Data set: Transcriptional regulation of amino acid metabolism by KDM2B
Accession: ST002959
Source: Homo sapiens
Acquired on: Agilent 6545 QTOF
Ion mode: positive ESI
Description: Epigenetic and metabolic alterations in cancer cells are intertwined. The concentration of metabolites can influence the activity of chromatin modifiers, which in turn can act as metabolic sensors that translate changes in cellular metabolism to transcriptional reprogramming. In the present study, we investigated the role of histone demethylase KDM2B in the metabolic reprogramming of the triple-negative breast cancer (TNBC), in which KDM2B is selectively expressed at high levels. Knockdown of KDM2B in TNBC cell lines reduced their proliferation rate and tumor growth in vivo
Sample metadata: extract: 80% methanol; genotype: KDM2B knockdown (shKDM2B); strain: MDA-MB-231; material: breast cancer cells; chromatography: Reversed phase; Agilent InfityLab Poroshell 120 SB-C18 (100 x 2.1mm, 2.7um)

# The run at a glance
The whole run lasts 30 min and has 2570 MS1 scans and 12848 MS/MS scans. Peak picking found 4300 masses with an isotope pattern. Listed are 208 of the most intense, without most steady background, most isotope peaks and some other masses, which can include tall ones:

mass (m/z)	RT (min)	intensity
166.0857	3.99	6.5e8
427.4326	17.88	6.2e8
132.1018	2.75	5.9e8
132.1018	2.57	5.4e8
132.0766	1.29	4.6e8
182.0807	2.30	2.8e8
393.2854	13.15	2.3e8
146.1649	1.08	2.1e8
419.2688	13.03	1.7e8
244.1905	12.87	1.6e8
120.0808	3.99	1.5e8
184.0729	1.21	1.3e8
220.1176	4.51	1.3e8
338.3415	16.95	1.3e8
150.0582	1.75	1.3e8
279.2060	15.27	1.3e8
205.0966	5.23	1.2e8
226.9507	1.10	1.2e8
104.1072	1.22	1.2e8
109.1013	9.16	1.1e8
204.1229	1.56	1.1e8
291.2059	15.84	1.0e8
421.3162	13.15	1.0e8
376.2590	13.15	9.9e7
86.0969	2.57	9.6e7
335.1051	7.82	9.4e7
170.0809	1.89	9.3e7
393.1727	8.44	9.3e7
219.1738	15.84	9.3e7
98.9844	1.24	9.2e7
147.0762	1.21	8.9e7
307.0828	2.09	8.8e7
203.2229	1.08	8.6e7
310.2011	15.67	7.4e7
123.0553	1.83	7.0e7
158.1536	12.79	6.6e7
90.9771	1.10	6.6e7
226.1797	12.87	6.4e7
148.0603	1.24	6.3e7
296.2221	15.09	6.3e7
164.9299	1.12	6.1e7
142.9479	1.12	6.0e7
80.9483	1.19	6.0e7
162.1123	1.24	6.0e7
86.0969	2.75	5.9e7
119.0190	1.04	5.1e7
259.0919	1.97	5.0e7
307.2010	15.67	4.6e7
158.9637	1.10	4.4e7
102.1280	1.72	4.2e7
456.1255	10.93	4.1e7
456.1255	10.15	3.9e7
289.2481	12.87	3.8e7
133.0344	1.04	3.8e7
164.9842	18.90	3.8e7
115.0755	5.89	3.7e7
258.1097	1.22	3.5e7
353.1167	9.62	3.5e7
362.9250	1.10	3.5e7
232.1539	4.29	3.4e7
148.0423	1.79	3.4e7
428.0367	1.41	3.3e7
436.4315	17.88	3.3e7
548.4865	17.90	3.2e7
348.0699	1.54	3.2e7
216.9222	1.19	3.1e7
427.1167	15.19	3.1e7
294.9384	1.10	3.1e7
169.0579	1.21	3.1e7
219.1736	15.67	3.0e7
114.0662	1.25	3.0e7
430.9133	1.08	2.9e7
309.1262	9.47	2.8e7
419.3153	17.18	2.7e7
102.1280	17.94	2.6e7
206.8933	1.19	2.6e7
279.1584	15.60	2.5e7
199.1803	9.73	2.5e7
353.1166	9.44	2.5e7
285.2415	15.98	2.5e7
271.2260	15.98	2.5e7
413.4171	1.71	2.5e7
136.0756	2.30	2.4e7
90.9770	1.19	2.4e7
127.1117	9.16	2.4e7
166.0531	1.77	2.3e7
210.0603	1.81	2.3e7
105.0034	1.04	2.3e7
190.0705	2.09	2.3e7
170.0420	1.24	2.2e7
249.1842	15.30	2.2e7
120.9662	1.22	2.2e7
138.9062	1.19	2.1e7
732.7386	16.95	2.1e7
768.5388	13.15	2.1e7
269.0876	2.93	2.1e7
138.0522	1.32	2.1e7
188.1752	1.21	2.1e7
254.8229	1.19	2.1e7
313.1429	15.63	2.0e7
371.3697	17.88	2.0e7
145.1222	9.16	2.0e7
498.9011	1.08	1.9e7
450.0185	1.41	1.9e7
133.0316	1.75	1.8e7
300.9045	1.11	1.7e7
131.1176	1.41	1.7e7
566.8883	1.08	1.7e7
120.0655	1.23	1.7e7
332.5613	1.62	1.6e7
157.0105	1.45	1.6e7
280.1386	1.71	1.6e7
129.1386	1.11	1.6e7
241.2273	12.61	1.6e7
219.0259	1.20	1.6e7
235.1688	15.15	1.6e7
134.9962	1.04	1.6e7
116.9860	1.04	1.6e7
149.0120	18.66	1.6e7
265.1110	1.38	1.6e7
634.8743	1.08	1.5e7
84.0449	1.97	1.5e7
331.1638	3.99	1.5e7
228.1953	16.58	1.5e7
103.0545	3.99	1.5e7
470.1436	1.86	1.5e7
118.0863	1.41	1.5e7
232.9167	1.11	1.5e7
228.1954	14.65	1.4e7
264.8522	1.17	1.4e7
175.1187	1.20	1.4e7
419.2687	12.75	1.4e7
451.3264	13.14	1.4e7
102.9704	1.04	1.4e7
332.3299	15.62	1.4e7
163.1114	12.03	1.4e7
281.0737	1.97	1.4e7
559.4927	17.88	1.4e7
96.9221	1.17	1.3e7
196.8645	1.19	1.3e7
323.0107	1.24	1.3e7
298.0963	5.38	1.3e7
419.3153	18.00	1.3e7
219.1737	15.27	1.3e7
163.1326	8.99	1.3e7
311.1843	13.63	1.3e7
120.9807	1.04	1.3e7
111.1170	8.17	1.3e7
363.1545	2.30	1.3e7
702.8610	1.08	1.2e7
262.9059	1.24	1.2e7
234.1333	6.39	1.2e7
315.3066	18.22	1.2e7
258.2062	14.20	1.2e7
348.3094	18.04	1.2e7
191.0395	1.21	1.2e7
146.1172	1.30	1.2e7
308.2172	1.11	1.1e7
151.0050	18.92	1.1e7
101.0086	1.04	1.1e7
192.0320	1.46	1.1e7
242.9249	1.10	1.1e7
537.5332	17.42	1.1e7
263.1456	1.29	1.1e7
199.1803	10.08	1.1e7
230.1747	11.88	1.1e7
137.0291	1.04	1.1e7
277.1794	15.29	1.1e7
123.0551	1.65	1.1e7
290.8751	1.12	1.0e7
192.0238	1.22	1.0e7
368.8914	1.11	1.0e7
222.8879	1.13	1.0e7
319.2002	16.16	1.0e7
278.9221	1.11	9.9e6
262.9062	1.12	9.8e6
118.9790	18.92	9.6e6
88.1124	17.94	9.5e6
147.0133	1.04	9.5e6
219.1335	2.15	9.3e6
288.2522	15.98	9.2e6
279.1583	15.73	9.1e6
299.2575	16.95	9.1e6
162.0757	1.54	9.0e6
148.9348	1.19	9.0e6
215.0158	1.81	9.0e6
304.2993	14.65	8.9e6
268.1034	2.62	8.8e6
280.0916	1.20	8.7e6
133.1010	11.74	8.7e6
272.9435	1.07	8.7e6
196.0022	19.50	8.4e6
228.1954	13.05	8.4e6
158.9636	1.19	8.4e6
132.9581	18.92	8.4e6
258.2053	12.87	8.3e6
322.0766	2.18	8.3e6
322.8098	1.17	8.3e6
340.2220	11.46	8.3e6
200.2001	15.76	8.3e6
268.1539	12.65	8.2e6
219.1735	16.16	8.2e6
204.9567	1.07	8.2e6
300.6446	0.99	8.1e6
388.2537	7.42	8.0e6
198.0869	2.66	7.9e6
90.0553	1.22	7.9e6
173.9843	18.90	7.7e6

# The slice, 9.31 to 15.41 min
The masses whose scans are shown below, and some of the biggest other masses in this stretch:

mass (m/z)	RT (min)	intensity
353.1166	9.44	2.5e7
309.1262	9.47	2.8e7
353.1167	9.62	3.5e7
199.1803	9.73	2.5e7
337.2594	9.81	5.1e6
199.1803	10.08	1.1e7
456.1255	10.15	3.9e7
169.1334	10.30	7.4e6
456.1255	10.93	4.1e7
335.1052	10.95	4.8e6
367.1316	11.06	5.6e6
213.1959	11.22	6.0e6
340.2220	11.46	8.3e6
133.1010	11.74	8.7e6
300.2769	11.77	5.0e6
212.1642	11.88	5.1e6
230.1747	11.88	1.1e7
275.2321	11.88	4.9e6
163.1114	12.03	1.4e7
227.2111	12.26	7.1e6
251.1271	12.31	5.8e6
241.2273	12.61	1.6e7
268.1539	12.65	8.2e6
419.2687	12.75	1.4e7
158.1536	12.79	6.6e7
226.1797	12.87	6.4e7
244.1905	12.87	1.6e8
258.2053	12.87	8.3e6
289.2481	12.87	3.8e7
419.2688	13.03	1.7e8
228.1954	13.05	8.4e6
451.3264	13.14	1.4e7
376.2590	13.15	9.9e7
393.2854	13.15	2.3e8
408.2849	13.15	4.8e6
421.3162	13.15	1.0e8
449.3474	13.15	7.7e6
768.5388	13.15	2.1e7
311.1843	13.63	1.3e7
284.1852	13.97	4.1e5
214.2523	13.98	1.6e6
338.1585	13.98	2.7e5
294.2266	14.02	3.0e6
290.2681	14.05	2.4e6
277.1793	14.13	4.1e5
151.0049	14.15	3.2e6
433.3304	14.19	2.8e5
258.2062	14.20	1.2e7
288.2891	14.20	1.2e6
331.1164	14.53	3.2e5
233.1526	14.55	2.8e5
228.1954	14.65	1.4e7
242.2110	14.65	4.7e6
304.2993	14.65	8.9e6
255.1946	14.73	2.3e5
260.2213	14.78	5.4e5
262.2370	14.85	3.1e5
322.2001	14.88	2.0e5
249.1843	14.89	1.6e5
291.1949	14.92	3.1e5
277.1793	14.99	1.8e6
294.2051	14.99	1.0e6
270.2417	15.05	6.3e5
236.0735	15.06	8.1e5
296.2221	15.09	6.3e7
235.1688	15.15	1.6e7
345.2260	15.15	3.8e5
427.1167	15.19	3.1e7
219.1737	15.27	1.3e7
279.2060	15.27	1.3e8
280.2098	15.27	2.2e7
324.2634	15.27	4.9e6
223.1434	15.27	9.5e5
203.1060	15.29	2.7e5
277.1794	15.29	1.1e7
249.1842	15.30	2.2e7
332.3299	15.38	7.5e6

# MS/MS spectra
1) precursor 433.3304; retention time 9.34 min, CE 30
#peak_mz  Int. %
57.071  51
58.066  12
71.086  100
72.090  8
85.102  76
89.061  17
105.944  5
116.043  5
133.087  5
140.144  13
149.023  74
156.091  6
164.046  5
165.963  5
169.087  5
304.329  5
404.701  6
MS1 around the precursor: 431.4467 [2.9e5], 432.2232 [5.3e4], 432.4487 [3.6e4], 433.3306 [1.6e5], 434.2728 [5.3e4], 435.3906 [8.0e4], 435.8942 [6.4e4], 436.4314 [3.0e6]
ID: Ion C27H45O4+, likely [M+H]+ of C27H44O4; structure open. Likely class: Benzene and substituted derivatives.
Peak assignments: 57.071: C4H9+ | 71.086: C5H11+ | 85.102: C6H13+ | 149.023: C8H5O3+ | 169.087: C9H13O3+
Possible structures for C27H44O4 [M+H]+ (probability): CC(C)CCCCCCCOC(=O)c1ccccc1C(=O)OCCCCCCC(C)C: 0.14 | 2-O-decyl 1-O-nonyl benzene-1,2-dicarboxylate, CCCCCCCCCCOC(=O)c1ccccc1C(=O)OCCCCCCCCC: 0.09 | none of these: 0.77

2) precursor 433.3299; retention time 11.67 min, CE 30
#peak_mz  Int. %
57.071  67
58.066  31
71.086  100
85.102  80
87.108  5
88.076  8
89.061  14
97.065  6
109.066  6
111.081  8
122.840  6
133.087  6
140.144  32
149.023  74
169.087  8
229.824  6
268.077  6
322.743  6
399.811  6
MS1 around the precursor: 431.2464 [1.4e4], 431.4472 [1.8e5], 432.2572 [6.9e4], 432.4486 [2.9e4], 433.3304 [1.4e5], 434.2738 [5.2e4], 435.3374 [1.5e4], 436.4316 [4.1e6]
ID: [M+H]+ of C27H44O4; a weak lead is CCCCCCCCCCOC(=O)c1ccccc1C(=O)OCCC(C)CC(C)(C)C or something close to it. Likely class: Benzene and substituted derivatives.
Peak assignments: 57.071: C4H9+ | 71.086: C5H11+ | 85.102: C6H13+ | 97.065: C6H9O+ | 109.066: C7H9O+ | 111.081: C7H11O+ | 149.023: C8H5O3+ | 169.087: C9H13O3+

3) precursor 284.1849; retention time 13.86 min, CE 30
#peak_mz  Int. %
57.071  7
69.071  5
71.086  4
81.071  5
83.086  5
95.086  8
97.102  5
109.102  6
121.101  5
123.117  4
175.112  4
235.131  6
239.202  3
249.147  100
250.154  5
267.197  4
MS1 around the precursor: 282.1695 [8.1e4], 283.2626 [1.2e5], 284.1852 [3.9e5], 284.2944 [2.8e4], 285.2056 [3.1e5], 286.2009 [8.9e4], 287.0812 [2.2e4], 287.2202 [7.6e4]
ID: Ion C15H26NO4+, likely [M+NH4]+ of C15H22O4; structure open.

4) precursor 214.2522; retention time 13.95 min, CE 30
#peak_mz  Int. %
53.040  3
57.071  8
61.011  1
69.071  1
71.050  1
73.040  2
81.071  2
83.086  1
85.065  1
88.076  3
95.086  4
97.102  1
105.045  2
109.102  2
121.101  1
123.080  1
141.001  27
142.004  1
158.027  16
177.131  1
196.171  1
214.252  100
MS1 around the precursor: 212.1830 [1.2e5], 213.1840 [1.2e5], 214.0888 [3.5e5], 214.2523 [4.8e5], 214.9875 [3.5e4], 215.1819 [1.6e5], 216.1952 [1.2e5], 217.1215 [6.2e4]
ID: Best ion formula, uncertain: C14H32N+.

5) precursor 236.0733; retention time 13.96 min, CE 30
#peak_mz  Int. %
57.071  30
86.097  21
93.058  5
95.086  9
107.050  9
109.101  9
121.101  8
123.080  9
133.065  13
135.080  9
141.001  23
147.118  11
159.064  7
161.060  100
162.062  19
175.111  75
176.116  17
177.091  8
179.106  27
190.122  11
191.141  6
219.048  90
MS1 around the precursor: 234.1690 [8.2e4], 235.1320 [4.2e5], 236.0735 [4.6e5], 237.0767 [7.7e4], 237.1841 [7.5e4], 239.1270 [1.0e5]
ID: Best ion formula, uncertain: C12H14NO2S+. A better scan would help confirm this.
Peak assignments: 57.071: C4H9+ | 95.086: C7H11+ | 107.050: C7H7O+ | 121.101: C9H13+ | 123.080: C8H11O+ | 133.065: C9H9O+ | 135.080: C9H11O+ | 141.001: C6H5O2S+ loss of C6H9N | 161.060: C10H9O2+ loss of C2H5NS | 177.091: C11H13O2+ loss of CHNS | 219.048: C12H11O2S+ loss of NH3
Possible structures for C12H10O2S [M+NH4]+ (probability): Diphenylsulfone, O=S(=O)(c1ccccc1)c1ccccc1: 0.16 | none of these: 0.84

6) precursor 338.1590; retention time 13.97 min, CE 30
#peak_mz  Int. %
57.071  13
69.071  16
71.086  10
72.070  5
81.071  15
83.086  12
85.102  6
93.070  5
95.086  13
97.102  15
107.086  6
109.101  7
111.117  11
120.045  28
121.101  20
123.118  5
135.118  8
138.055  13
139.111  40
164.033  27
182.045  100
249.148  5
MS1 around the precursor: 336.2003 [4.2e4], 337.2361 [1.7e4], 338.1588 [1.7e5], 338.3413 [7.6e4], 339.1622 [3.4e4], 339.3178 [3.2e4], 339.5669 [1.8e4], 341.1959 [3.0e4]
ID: Best ion formula, uncertain: C17H24NO6+.
Peak assignments: 57.071: C4H9+ | 69.071: C5H9+ | 71.086: C5H11+ | 81.071: C6H9+ | 83.086: C6H11+ | 85.102: C6H13+ | 93.070: C7H9+ | 95.086: C7H11+ | 97.102: C7H13+ | 107.086: C8H11+ | 109.101: C8H13+ | 111.117: C8H15+ | 120.045: C7H6NO+ | 121.101: C9H13+ | 123.118: C9H15+ | 135.118: C10H15+ | 138.055: C7H8NO2+ | 182.045: C8H8NO4+

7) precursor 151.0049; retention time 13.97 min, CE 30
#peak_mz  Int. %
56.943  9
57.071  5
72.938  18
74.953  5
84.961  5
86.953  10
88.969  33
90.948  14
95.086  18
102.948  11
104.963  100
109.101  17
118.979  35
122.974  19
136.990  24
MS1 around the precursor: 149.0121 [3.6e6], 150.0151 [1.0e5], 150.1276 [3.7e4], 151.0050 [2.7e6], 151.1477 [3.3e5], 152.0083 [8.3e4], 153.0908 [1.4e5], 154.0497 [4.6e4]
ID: Reads as inorganic or metal-containing ion.

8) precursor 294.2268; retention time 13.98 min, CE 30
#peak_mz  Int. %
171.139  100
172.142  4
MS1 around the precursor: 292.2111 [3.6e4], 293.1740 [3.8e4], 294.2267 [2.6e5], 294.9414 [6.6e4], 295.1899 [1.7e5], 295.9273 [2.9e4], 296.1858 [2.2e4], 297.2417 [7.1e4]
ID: Ion formula C14H32NO5+; adduct and structure open. Some main peaks are unassigned, so the spectrum may be mixed.

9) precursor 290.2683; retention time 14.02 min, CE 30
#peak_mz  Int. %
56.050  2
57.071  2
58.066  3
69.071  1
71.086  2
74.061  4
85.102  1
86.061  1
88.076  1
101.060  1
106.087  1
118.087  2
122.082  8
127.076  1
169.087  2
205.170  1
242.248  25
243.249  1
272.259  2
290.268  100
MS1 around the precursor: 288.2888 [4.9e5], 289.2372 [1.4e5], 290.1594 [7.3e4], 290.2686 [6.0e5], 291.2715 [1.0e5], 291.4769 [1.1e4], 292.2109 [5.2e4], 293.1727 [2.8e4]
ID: Ion formula C16H36NO3+; adduct and structure open. Likely class: Organonitrogen compounds.
Peak assignments: 56.050: C3H6N+ | 57.071: C4H9+ | 58.066: C3H8N+ | 71.086: C5H11+ | 74.061: C3H8NO+ | 85.102: C6H13+ | 86.061: C4H8NO+ | 88.076: C4H10NO+ | 118.087: C5H12NO2+ | 122.082: C4H12NO3+ | 127.076: C7H11O2+ | 242.248: C15H32NO+ loss of CH4O2 | 272.259: C16H34NO2+ loss of H2O | 290.268: C16H36NO3+ precursor

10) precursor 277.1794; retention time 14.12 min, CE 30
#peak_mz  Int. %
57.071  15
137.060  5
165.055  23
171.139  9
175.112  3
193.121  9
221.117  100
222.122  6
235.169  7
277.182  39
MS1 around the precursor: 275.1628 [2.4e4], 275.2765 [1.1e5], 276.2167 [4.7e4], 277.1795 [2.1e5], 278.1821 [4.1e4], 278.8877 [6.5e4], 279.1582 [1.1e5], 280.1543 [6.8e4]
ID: Ion C17H25O3+, likely [M+H]+ of C17H24O3; structure open.
Peak assignments: 57.071: C4H9+ | 137.060: C8H9O2+ | 165.055: C9H9O3+ | 171.139: C10H19O2+ | 221.117: C13H17O3+ loss of C4H8 | 235.169: C15H23O2+ loss of C2H2O | 277.182: C17H25O3+ precursor

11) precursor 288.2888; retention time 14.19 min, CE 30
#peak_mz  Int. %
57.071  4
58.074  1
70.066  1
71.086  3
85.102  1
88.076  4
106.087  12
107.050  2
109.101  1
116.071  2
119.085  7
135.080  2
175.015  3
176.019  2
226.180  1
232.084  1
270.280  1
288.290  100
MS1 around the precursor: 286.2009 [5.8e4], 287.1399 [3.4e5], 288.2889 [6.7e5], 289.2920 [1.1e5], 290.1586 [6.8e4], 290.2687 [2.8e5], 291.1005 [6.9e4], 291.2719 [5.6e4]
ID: Ion formula C17H38NO2+; adduct and structure open.
Peak assignments: 57.071: C4H9+ | 70.066: C4H8N+ | 71.086: C5H11+ | 85.102: C6H13+ | 88.076: C4H10NO+ | 106.087: C4H12NO2+ | 109.101: C8H13+ | 270.280: C17H36NO+ loss of H2O | 288.290: C17H38NO2+ precursor

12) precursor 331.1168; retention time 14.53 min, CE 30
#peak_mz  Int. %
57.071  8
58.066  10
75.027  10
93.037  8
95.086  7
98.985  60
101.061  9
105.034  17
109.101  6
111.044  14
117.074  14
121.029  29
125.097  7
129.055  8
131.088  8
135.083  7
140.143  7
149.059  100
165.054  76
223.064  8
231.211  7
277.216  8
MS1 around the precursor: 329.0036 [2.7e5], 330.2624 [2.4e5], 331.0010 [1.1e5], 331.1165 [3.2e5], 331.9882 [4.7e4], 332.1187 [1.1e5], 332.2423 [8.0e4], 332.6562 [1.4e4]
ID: Ion C18H19O6+, likely [M+H]+ of C18H18O6; structure open.
Peak assignments: 57.071: C4H9+ | 95.086: C7H11+ | 101.061: C5H9O2+ | 105.034: C7H5O+ | 109.101: C8H13+ | 111.044: C6H7O2+ | 121.029: C7H5O2+ | 125.097: C8H13O+ | 129.055: C6H9O3+ | 149.059: C9H9O2+ | 165.054: C9H9O3+
Possible structures for C18H18O6 [M+H]+ (probability): O=C(OCCOCCOC(=O)c1ccc(O)cc1)c1ccccc1 (in silico): 0.07 | O=C(OCCOCCOC(=O)c1ccccc1O)c1ccccc1 (in silico): 0.03 | none of these: 0.90

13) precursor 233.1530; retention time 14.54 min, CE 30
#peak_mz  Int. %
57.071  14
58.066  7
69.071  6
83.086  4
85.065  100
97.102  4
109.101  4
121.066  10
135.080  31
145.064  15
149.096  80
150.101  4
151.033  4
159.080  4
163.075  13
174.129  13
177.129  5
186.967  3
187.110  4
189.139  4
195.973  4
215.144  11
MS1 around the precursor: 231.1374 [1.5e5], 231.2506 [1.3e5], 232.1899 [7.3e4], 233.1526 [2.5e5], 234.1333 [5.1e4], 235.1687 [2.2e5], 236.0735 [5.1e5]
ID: Ion formula C15H21O2+; adduct and structure open. Another ion of the same compound would help confirm this.
Peak assignments: 57.071: C4H9+ | 69.071: C5H9+ | 85.065: C5H9O+ | 97.102: C7H13+ | 121.066: C8H9O+ | 135.080: C9H11O+ loss of C6H10O | 145.064: C10H9O+ loss of C5H12O | 149.096: C10H13O+ loss of C5H8O | 163.075: C10H11O2+ loss of C5H10 | 177.129: C12H17O+ loss of C3H4O | 215.144: C15H19O+ loss of H2O

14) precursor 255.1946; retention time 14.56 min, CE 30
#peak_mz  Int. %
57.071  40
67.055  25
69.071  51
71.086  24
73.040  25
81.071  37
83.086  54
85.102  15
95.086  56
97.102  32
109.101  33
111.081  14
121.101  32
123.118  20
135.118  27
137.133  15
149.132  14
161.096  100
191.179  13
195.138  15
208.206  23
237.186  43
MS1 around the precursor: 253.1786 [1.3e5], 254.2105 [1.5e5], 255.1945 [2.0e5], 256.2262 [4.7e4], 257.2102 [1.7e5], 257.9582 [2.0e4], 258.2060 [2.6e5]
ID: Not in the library, but it fragments like FA 14:1 offset by +27.9949 = +CO. Likely C15H26O3, observed as [M+H]+. Treat the relationship as a lead only.
Peak assignments: 57.071: C4H9+ | 67.055: C5H7+ | 69.071: C5H9+ | 71.086: C5H11+ | 81.071: C6H9+ | 83.086: C6H11+ | 85.102: C6H13+ | 95.086: C7H11+ | 97.102: C7H13+ | 109.101: C8H13+ | 111.081: C7H11O+ | 121.101: C9H13+ | 123.118: C9H15+ | 135.118: C10H15+ | 137.133: C10H17+ | 149.132: C11H17+ | 237.186: C15H25O2+ loss of H2O

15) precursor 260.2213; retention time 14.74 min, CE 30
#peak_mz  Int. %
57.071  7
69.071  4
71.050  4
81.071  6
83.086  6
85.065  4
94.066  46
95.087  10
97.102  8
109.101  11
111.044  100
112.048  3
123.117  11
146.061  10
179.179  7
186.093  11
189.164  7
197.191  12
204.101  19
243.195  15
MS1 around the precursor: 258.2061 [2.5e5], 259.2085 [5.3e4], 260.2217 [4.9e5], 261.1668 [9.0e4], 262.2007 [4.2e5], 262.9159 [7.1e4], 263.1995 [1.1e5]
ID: Ion formula C14H30NO3+; adduct and structure open.
Peak assignments: 57.071: C4H9+ | 69.071: C5H9+ | 71.050: C4H7O+ | 81.071: C6H9+ | 83.086: C6H11+ | 85.065: C5H9O+ | 95.087: C7H11+ | 97.102: C7H13+ | 109.101: C8H13+ | 111.044: C6H7O2+ | 123.117: C9H15+ | 189.164: C14H21+ | 197.191: C13H25O+ loss of CH5NO2

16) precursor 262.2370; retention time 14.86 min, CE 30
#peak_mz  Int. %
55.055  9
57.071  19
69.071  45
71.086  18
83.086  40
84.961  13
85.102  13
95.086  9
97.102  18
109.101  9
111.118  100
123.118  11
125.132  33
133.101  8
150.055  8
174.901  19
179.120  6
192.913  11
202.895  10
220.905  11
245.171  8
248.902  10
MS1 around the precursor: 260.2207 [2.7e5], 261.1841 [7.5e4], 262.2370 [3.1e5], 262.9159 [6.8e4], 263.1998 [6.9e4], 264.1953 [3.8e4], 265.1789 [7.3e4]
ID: Ion C14H32NO3+, likely [M+NH4]+ of C14H28O3; structure open.
Peak assignments: 55.055: C4H7+ | 57.071: C4H9+ | 69.071: C5H9+ | 71.086: C5H11+ | 83.086: C6H11+ | 85.102: C6H13+ | 95.086: C7H11+ | 97.102: C7H13+ | 109.101: C8H13+ | 111.118: C8H15+ | 123.118: C9H15+ | 125.132: C9H17+ | 133.101: C10H13+

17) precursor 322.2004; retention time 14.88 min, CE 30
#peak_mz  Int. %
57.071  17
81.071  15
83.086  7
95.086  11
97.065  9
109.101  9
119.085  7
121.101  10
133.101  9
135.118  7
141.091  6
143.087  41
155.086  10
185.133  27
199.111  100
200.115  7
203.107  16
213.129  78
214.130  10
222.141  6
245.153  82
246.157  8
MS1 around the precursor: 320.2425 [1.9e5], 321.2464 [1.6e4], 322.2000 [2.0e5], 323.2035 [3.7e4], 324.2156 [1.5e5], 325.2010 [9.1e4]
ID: Ion C18H28NO4+, likely [M+NH4]+ of C18H24O4; structure open.
Peak assignments: 57.071: C4H9+ | 81.071: C6H9+ | 83.086: C6H11+ | 95.086: C7H11+ | 97.065: C6H9O+ | 109.101: C8H13+ | 119.085: C9H11+ | 121.101: C9H13+ | 133.101: C10H13+ | 135.118: C10H15+ | 141.091: C8H13O2+ | 143.087: C11H11+ | 155.086: C12H11+ | 185.133: C14H17+ | 203.107: C13H15O2+ | 213.129: C15H17O+
Possible structures for C18H24O4 [M+NH4]+ (probability): CCC1(CC)c2ccccc2CC(C(=O)OC)C1C(=O)OC: 0.08 | COC(=O)C1Cc2ccccc2C(C)(C(C)C)C1C(=O)OC: 0.05 | none of these: 0.87

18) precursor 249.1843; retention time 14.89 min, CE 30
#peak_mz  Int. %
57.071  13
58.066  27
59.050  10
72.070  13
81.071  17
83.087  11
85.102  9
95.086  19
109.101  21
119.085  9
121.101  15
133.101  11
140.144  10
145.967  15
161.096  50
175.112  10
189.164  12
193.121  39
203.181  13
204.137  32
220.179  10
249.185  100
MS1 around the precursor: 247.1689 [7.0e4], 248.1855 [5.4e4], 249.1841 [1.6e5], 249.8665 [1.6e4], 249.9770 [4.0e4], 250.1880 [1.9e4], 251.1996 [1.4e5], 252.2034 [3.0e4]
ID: Best ion formula, uncertain: C16H25O2+.
Peak assignments: 57.071: C4H9+ | 59.050: C3H7O+ | 81.071: C6H9+ | 85.102: C6H13+ | 95.086: C7H11+ | 109.101: C8H13+ | 119.085: C9H11+ | 121.101: C9H13+ | 133.101: C10H13+ | 161.096: C11H13O+ loss of C5H12O | 175.112: C12H15O+ loss of C4H10O | 189.164: C14H21+ loss of C2H4O2 | 203.181: C15H23+ loss of CH2O2 | 249.185: C16H25O2+ precursor
Possible structures for C16H24O2 [M+H]+ (probability): CC1=CC(OC=O)CC(C)C2CC(=C(C)C)CC12: 0.09 | CC1C(O)CCC2=CC(=O)C(C(C)(C)C)=CC21C: 0.03 | none of these: 0.88

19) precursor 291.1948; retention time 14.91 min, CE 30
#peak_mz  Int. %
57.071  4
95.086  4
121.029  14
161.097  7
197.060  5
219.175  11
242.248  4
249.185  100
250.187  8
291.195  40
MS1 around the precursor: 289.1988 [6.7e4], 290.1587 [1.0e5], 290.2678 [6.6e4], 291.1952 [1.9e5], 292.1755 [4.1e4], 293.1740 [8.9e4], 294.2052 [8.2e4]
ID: Ion formula C18H27O3+; adduct and structure open.
Peak assignments: 95.086: C7H11+ | 121.029: C7H5O2+ | 161.097: C11H13O+ | 219.175: C15H23O+ loss of C3H4O2 | 249.185: C16H25O2+ loss of C2H2O | 291.195: C18H27O3+ precursor

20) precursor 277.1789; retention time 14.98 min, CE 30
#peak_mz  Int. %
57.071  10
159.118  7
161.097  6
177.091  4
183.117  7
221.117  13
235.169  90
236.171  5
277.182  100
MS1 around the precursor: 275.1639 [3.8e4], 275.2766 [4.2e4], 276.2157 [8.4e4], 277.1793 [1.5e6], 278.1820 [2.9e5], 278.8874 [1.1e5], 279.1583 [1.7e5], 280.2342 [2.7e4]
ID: Ion formula C17H25O3+; adduct and structure open.
Peak assignments: 57.071: C4H9+ | 159.118: C12H15+ | 161.097: C11H13O+ | 177.091: C11H13O2+ | 183.117: C14H15+ | 221.117: C13H17O3+ loss of C4H8 | 235.169: C15H23O2+ loss of C2H2O | 277.182: C17H25O3+ precursor

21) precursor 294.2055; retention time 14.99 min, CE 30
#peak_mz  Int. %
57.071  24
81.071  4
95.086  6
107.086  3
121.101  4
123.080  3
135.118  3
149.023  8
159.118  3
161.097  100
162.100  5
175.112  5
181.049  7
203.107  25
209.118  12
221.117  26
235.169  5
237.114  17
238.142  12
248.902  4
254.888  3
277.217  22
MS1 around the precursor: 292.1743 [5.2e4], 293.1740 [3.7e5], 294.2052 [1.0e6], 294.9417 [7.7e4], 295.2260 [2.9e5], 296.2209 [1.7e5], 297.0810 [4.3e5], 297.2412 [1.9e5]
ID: Ion C17H28NO3+, likely [M+NH4]+ of C17H24O3; structure open.
Peak assignments: 57.071: C4H9+ | 81.071: C6H9+ | 95.086: C7H11+ | 121.101: C9H13+ | 149.023: C8H5O3+ | 161.097: C11H13O+ | 175.112: C12H15O+ | 209.118: C12H17O3+ loss of C5H11N | 221.117: C13H17O3+ loss of C4H11N | 235.169: C15H23O2+ loss of C2H5NO

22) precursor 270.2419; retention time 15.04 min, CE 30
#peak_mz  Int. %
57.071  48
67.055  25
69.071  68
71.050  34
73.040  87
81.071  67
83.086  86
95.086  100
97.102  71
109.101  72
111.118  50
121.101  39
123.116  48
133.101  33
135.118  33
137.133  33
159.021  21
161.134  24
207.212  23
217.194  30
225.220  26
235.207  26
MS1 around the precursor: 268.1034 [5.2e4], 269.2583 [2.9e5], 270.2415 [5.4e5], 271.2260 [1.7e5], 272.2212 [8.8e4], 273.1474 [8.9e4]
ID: Ion formula C16H32NO2+; adduct and structure open.
Peak assignments: 57.071: C4H9+ | 67.055: C5H7+ | 69.071: C5H9+ | 71.050: C4H7O+ | 81.071: C6H9+ | 83.086: C6H11+ | 95.086: C7H11+ | 97.102: C7H13+ | 109.101: C8H13+ | 111.118: C8H15+ | 121.101: C9H13+ | 123.116: C9H15+ | 133.101: C10H13+ | 135.118: C10H15+ | 137.133: C10H17+ | 207.212: C15H27+ loss of CH5NO2 | 235.207: C16H27O+ loss of H2O + NH3

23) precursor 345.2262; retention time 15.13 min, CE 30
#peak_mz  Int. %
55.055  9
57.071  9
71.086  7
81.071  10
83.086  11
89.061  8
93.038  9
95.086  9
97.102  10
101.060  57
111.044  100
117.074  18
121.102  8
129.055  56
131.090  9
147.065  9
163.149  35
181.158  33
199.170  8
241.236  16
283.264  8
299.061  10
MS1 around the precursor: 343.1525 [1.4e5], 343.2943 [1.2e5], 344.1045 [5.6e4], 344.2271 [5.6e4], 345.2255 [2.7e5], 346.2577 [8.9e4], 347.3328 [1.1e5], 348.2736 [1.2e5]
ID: Ion C18H33O6+, likely [M+H]+ of C18H32O6; structure open.
Peak assignments: 55.055: C4H7+ | 57.071: C4H9+ | 71.086: C5H11+ | 81.071: C6H9+ | 83.086: C6H11+ | 89.061: C4H9O2+ | 95.086: C7H11+ | 97.102: C7H13+ | 101.060: C5H9O2+ | 111.044: C6H7O2+ | 121.102: C9H13+ | 129.055: C6H9O3+ | 147.065: C6H11O4+ | 163.149: C12H19+ | 181.158: C12H21O+ | 199.170: C12H23O2+
Possible structures for C18H32O6 [M+H]+ (probability): O=C(O)CCCCCCCCCCCOC(=O)CCCCC(=O)O (in silico): 0.13 | none of these: 0.87

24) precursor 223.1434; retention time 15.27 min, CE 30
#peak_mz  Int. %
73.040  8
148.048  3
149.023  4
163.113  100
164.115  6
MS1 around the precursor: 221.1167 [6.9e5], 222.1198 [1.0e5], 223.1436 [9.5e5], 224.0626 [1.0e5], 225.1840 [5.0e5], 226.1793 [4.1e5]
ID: Ion formula C12H19N2O2+; adduct and structure open. Likely class: Benzene and substituted derivatives.
Peak assignments: 73.040: C2H5N2O+ | 163.113: C11H15O+ loss of CH4N2O

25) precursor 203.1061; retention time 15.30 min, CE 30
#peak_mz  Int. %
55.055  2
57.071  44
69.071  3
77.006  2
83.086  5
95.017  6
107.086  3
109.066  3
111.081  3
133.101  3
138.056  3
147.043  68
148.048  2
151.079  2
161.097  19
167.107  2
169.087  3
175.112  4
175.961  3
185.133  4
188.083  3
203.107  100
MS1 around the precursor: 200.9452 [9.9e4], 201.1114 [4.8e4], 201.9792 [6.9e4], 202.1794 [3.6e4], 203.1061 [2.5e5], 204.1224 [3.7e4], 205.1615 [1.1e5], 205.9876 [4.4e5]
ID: Ion formula C13H15O2+; adduct and structure open. A better scan would help confirm this.

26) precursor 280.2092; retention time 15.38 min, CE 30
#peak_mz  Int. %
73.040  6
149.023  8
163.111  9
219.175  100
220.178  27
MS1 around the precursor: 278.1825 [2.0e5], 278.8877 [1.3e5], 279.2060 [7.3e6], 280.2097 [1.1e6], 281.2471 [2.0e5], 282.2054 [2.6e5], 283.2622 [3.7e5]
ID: Ion C16H27N2O2+, likely [M+H]+ of C16H26N2O2; structure open. Likely class: Benzene and substituted derivatives. The selected precursor is its M+1 isotope peak.

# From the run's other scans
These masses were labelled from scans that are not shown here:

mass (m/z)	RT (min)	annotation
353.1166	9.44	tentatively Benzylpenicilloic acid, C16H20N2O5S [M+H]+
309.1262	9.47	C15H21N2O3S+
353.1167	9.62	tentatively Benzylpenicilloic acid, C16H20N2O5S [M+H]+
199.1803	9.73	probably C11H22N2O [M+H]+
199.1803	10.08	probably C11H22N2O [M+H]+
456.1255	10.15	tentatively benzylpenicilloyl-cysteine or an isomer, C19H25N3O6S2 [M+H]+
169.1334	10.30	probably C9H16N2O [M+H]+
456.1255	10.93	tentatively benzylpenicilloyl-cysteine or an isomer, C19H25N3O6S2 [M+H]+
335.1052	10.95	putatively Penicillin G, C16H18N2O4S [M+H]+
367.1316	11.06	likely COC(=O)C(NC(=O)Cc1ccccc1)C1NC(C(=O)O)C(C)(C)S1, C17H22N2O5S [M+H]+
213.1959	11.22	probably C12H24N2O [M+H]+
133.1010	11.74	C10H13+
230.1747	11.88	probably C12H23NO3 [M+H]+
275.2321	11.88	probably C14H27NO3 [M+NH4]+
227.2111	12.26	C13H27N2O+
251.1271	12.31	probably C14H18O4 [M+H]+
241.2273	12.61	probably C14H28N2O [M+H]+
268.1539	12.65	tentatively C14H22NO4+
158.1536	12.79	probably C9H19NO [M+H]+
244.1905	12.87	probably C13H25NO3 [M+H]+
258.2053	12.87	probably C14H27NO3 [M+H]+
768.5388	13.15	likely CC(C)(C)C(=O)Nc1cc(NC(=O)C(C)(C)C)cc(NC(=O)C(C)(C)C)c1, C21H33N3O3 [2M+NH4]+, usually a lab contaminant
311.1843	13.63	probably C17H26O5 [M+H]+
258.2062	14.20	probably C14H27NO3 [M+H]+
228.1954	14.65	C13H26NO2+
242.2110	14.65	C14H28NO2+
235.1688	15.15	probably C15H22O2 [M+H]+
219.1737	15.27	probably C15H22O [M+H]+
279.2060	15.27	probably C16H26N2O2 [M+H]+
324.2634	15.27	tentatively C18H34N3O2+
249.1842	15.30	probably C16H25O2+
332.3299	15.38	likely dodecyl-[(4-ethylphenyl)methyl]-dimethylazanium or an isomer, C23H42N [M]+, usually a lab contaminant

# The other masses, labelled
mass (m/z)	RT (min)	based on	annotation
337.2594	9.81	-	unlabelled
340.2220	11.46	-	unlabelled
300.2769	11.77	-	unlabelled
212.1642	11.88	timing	probably [M+H-H2O]+ of the molecule that gives 230.1747 (C12H23NO3)
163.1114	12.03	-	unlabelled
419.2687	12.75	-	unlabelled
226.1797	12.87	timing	probably [M+H-H2O]+ of the molecule that gives 244.1905 (C13H25NO3)
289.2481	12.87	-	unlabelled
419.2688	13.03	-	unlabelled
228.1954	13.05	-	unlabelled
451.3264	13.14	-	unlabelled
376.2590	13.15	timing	probably [M+H]+ of the molecule that gives 768.5388 (C21H33N3O3), usually a lab contaminant
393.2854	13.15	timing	probably [M+NH4]+ of the molecule that gives 768.5388 (C21H33N3O3), usually a lab contaminant
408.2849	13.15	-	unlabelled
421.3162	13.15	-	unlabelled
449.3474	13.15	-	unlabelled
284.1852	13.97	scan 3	probably C15H22O4 [M+NH4]+
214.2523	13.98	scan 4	tentatively C14H32N+
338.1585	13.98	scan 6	tentatively C17H24NO6+
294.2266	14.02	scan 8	probably C14H32NO5+ (the spectrum may be mixed)
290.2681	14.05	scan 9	C16H36NO3+
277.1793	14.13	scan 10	probably C17H24O3 [M+H]+
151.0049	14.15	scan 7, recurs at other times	probably an inorganic or metal-containing ion (perhaps background, or a peak's tail)
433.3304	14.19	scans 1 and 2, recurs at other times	tentatively CCCCCCCCCCOC(=O)c1ccccc1C(=O)OCCC(C)CC(C)(C)C or an isomer, C27H44O4 [M+H]+, usually a lab contaminant (perhaps background, or a peak's tail)
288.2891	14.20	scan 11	C17H38NO2+
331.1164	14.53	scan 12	probably C18H18O6 [M+H]+
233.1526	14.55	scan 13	probably C15H21O2+
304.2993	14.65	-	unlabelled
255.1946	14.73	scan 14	probably C15H26O3 [M+H]+
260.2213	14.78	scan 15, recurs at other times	C14H30NO3+ (perhaps background, or a peak's tail)
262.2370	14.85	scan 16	probably C14H28O3 [M+NH4]+
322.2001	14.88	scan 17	probably C18H24O4 [M+NH4]+
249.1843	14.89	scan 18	tentatively C16H25O2+
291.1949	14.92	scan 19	C18H27O3+
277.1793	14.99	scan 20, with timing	probably [M+H]+ of the molecule that gives 294.2051 (C17H24O3)
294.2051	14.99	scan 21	probably C17H24O3 [M+NH4]+
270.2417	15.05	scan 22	C16H32NO2+
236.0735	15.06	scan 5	tentatively C12H14NO2S+
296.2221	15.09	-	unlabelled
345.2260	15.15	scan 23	probably C18H32O6 [M+H]+
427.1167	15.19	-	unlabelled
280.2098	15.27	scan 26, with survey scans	probably an isotope peak of 279.2060
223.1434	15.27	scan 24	C12H19N2O2+
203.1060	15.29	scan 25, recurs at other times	probably C13H15O2+ (perhaps background, or a peak's tail)
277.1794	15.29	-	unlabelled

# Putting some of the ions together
- At 11.88 min, 2 masses probably come from one molecule, C12H23NO3: 230.1747 [M+H]+ and 212.1642 [M+H-H2O]+.
- At 12.87 min, 2 masses probably come from one molecule, C13H25NO3: 244.1905 [M+H]+ and 226.1797 [M+H-H2O]+.
- At 13.15 min, 3 masses probably come from one molecule, likely CC(C)(C)C(=O)Nc1cc(NC(=O)C(C)(C)C)cc(NC(=O)C(C)(C)C)c1 (C21H33N3O3), usually a lab contaminant: 768.5388 [2M+NH4]+, 376.2590 [M+H]+ and 393.2854 [M+NH4]+.
- At 14.99 min, 2 masses probably come from one molecule, C17H24O3: 294.2051 [M+NH4]+ and 277.1793 [M+H]+.